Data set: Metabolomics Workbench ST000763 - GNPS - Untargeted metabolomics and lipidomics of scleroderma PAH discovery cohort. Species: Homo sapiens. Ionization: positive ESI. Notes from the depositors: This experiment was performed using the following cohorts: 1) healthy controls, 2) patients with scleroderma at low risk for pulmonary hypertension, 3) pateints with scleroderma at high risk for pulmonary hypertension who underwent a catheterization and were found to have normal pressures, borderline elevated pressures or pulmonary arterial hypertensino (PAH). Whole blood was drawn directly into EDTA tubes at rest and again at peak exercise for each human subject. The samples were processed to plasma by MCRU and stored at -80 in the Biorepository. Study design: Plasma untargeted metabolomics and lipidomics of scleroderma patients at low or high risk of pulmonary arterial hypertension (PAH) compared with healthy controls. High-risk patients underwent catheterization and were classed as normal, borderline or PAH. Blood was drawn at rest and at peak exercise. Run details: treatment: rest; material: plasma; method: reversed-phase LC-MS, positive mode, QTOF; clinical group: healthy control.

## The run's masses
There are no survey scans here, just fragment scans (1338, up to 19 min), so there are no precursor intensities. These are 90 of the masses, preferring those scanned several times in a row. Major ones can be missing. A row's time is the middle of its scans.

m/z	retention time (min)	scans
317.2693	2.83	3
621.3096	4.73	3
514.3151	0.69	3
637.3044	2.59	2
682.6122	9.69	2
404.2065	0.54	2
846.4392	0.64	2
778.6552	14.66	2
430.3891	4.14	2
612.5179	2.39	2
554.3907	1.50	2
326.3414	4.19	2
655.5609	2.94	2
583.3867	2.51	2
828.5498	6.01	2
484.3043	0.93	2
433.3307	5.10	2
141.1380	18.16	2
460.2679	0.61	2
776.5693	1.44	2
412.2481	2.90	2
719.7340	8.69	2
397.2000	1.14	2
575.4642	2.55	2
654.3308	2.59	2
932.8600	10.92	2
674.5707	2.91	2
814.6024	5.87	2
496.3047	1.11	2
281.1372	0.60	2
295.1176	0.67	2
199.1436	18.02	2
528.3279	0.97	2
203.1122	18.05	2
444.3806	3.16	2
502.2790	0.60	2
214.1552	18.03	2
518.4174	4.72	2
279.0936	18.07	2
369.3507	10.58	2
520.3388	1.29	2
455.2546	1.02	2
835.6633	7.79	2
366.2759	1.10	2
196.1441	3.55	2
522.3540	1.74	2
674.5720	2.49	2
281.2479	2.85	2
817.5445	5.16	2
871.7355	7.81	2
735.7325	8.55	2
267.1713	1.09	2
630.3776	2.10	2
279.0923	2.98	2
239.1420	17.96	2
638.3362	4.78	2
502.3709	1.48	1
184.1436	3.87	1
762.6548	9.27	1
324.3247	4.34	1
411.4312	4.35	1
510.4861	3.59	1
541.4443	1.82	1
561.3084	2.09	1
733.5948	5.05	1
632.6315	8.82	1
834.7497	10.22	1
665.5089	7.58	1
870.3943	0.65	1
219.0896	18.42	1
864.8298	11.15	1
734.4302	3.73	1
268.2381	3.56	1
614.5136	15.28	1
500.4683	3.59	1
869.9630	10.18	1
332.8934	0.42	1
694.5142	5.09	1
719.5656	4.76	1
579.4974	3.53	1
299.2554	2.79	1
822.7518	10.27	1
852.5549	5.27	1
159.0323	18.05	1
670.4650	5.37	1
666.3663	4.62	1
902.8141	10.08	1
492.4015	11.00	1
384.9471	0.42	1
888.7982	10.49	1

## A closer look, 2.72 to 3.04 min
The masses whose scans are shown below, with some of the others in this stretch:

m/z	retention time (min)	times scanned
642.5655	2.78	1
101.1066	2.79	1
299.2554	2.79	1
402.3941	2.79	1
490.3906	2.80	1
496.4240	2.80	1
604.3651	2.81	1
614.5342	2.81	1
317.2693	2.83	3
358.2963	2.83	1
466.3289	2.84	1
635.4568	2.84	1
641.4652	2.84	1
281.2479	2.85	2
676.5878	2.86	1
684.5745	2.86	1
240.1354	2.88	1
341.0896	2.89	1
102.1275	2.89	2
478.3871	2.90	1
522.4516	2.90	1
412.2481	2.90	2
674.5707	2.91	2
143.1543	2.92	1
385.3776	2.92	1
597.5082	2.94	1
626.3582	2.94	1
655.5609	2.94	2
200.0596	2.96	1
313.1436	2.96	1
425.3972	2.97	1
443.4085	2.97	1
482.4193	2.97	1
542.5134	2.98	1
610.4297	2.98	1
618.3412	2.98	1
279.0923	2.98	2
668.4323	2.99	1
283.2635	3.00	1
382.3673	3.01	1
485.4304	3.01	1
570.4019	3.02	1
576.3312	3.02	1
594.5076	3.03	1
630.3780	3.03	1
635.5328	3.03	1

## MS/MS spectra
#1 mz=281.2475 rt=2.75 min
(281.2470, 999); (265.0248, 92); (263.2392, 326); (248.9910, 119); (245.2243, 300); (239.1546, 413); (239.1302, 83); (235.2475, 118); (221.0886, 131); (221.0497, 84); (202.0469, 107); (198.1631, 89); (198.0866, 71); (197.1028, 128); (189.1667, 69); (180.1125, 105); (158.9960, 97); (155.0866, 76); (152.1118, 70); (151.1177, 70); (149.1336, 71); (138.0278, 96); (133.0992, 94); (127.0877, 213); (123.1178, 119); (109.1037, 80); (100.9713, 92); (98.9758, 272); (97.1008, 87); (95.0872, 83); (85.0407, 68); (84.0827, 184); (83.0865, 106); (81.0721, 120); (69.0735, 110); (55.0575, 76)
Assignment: Mass differences fit H2O to 263.2392. Small ions: 149.1336 C11H17+, 123.1178 C9H15+, 97.1008 C7H13+, 83.0865 C6H11+.

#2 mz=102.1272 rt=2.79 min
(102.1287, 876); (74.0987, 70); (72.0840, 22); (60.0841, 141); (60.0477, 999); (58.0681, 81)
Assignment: Ion formula probably C6H16N+.

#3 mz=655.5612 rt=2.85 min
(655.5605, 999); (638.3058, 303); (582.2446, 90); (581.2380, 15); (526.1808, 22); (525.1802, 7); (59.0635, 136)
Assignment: Composition C38H75N2O6+; not identified further. Another ion of the same compound would help confirm this.

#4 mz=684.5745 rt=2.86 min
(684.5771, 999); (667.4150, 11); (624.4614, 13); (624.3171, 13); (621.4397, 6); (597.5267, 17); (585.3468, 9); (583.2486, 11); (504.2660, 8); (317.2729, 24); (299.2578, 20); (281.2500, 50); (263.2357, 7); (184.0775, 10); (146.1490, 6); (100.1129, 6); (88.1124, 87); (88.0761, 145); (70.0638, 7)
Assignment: Small ions: 88.1124 C5H14N+, 88.0761 C4H10NO+.

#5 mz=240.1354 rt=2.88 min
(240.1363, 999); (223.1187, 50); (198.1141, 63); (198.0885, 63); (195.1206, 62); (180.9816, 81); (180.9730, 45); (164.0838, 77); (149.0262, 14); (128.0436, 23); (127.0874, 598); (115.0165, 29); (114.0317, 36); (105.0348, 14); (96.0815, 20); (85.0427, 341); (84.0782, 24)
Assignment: Mass differences fit C3H6 to 198.0885. Small ions: 127.0874 C6H11N2O+.

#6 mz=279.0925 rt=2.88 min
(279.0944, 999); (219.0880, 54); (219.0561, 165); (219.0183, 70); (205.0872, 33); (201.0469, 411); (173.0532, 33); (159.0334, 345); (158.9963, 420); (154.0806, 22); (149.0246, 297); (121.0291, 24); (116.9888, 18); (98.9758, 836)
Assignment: Composition C18H16OP+; not identified further. Much of the strong signal is not assigned to this ion.

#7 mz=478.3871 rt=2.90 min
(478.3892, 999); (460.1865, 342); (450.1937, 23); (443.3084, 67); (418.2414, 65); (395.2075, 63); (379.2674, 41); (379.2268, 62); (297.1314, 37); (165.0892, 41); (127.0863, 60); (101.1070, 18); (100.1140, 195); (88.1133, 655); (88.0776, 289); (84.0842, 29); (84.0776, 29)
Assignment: Ion formula probably C29H52NO4+.

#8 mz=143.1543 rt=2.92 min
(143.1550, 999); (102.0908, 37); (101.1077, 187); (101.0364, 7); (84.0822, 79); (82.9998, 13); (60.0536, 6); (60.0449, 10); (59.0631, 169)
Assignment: Ion C8H19N2+, likely [M+H]+ of C8H18N2; structure open.

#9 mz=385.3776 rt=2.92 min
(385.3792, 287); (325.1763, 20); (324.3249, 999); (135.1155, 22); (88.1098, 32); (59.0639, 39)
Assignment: Ion C23H49N2O2+, likely [M+H]+ of C23H48N2O2; structure open. A better scan would help confirm this.
Chance of each structure for C23H48N2O2 [M+H]+: N,N-dimethyl-3-(octadecanoylamino)propan-1-amine oxide, CCCCCCCCCCCCCCCCCC(=O)NCCC[N+](C)(C)[O-], p=0.24 | N-[2-(2-hydroxyethylamino)ethyl]nonadecanamide, CCCCCCCCCCCCCCCCCCC(=O)NCCNCCO, p=0.06 | CC(C)CCCCCCCCCCCCCCC(=O)NCCC[N+](C)(C)[O-], p=0.05 | N-[3-(2-hydroxyethylamino)propyl]octadecanamide, CCCCCCCCCCCCCCCCCC(=O)NCCCNCCO, p=0.03 | not listed, p=0.62
Peak formulas, by exact mass: 324.3249: C21H42NO+ (C2H7NO lost) | 385.3792: C23H49N2O2+ (precursor)

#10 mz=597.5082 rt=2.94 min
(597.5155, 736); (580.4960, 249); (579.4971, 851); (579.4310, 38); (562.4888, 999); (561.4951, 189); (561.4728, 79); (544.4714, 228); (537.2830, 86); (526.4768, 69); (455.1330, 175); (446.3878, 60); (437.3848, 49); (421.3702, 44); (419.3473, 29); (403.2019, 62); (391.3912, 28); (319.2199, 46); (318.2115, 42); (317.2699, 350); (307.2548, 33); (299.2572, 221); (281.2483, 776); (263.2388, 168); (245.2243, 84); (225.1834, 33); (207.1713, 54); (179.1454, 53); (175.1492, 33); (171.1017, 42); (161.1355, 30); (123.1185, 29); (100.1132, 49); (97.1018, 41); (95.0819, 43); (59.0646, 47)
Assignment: Ion formula probably C36H69O6+.
Peak formulas, by exact mass: 97.1018: C7H13+ | 171.1017: C9H15O3+ | 263.2388: C18H31O+ | 281.2483: C18H33O2+ | 299.2572: C18H35O3+ | 317.2699: C18H37O4+ | 421.3702: C27H49O3+ | 579.4971: C36H67O5+ (H2O lost) | 597.5155: C36H69O6+ (precursor)

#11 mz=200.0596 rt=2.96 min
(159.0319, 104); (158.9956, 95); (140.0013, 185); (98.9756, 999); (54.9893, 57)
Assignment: Likely calcium adduct ion: CaC7H14NO3+.

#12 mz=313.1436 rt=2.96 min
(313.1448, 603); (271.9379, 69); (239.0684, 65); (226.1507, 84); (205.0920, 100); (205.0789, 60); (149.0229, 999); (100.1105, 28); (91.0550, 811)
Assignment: Likely Benzyl butyl phthalate, CCCCOC(=O)c1ccccc1C(=O)OCc1ccccc1 or a close isomer (C19H20O4, [M+H]+). Class: Benzene and substituted derivatives.
Chance of each structure for C19H20O4 [M+H]+: Benzyl butyl phthalate, CCCCOC(=O)c1ccccc1C(=O)OCc1ccccc1, p=0.44 | not listed, p=0.56
Peak formulas, by exact mass: 91.0550: C7H7+ | 149.0229: C8H5O3+ | 313.1448: C19H21O4+ (precursor)

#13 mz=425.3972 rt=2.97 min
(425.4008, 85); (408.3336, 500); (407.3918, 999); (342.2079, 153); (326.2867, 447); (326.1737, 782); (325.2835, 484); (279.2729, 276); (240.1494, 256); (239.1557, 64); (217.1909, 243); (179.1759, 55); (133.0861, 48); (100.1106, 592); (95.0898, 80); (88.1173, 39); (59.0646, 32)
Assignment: Ion formula probably C27H53O3+.

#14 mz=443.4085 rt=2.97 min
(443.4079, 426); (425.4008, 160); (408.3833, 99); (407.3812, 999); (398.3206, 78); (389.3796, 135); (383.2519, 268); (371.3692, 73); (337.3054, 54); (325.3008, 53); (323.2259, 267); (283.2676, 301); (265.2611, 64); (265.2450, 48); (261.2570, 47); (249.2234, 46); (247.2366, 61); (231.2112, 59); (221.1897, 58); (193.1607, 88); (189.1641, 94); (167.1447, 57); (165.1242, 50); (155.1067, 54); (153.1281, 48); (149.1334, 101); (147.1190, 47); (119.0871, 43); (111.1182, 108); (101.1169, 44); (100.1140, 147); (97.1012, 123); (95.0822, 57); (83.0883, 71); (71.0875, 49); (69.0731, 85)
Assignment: Ion formula probably C27H55O4+.

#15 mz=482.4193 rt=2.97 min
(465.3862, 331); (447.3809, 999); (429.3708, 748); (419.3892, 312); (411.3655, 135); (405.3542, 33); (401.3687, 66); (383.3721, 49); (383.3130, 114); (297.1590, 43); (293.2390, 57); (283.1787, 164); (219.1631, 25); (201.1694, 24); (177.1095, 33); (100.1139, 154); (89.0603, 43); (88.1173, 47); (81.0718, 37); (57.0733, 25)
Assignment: Ion C29H56NO4+, likely [M+NH4]+ of C29H52O4; structure open.
Peak formulas, by exact mass: 411.3655: C29H47O+ | 419.3892: C28H51O2+ (CH5NO2 lost) | 429.3708: C29H49O2+ (2 H2O + NH3 lost) | 447.3809: C29H51O3+ (H2O + NH3 lost)

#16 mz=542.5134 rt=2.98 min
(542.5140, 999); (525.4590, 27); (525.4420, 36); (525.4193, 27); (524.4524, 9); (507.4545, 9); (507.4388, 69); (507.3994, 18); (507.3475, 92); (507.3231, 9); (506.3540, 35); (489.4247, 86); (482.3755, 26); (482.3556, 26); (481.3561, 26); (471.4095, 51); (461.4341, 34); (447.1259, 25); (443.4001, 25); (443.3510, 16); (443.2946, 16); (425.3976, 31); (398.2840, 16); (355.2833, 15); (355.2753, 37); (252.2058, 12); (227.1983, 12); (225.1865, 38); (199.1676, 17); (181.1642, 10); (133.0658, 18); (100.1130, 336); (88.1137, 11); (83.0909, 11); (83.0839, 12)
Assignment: Ion formula probably C33H68NO4+.

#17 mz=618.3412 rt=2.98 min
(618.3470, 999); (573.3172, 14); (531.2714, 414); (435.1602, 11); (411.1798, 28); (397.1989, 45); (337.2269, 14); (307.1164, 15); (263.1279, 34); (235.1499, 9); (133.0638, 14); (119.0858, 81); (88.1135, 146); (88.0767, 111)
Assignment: Small ions: 119.0858 C9H11+, 88.0767 C4H10NO+.

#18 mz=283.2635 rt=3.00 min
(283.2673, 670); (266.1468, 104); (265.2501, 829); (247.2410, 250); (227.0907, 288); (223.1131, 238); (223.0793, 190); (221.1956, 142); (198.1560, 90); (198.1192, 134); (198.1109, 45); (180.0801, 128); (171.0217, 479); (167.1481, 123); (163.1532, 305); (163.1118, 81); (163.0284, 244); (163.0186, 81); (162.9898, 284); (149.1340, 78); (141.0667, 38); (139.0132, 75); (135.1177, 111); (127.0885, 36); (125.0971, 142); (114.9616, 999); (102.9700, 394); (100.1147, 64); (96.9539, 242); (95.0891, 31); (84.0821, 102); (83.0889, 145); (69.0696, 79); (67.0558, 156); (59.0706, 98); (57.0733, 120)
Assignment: Small ions: 125.0971 C8H13O+, 69.0696 C5H9+.

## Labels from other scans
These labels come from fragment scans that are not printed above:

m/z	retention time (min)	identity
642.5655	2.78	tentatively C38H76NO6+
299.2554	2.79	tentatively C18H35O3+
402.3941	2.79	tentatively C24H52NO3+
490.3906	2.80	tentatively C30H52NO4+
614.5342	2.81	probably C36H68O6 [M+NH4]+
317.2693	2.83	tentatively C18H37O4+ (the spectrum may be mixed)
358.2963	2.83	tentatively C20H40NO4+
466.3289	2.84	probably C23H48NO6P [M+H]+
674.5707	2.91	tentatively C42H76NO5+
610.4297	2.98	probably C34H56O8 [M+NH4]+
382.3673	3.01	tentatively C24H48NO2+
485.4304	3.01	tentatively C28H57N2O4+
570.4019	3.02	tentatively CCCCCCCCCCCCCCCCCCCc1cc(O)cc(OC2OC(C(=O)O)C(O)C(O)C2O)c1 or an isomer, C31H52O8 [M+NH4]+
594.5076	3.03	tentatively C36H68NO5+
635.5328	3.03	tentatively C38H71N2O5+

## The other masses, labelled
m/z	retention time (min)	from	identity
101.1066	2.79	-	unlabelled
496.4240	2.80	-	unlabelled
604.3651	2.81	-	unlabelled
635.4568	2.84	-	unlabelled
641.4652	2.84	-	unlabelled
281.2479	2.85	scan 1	unlabelled
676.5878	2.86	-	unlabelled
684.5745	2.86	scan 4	unlabelled
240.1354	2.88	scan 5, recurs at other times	unlabelled (perhaps background, or a peak's tail)
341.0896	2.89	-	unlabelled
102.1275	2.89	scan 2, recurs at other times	tentatively C6H16N+ (perhaps background, or a peak's tail)
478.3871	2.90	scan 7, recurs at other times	tentatively C29H52NO4+ (perhaps background, or a peak's tail)
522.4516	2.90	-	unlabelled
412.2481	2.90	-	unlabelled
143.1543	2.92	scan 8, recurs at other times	probably C8H18N2 [M+H]+ (perhaps background, or a peak's tail)
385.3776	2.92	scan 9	probably C23H48N2O2 [M+H]+
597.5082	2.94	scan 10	tentatively C36H69O6+
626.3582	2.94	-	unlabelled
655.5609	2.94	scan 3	probably C38H75N2O6+
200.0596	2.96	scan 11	probably a calcium adduct ion
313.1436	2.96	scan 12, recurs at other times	likely Benzyl butyl phthalate or an isomer, C19H20O4 [M+H]+, usually a lab contaminant (perhaps background, or a peak's tail)
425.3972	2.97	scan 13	tentatively C27H53O3+
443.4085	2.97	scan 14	tentatively C27H55O4+
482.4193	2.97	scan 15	probably C29H52O4 [M+NH4]+
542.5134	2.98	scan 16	tentatively C33H68NO4+
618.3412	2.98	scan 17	unlabelled
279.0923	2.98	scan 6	probably C18H16OP+ (the spectrum may be mixed)
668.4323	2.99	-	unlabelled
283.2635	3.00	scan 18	unlabelled
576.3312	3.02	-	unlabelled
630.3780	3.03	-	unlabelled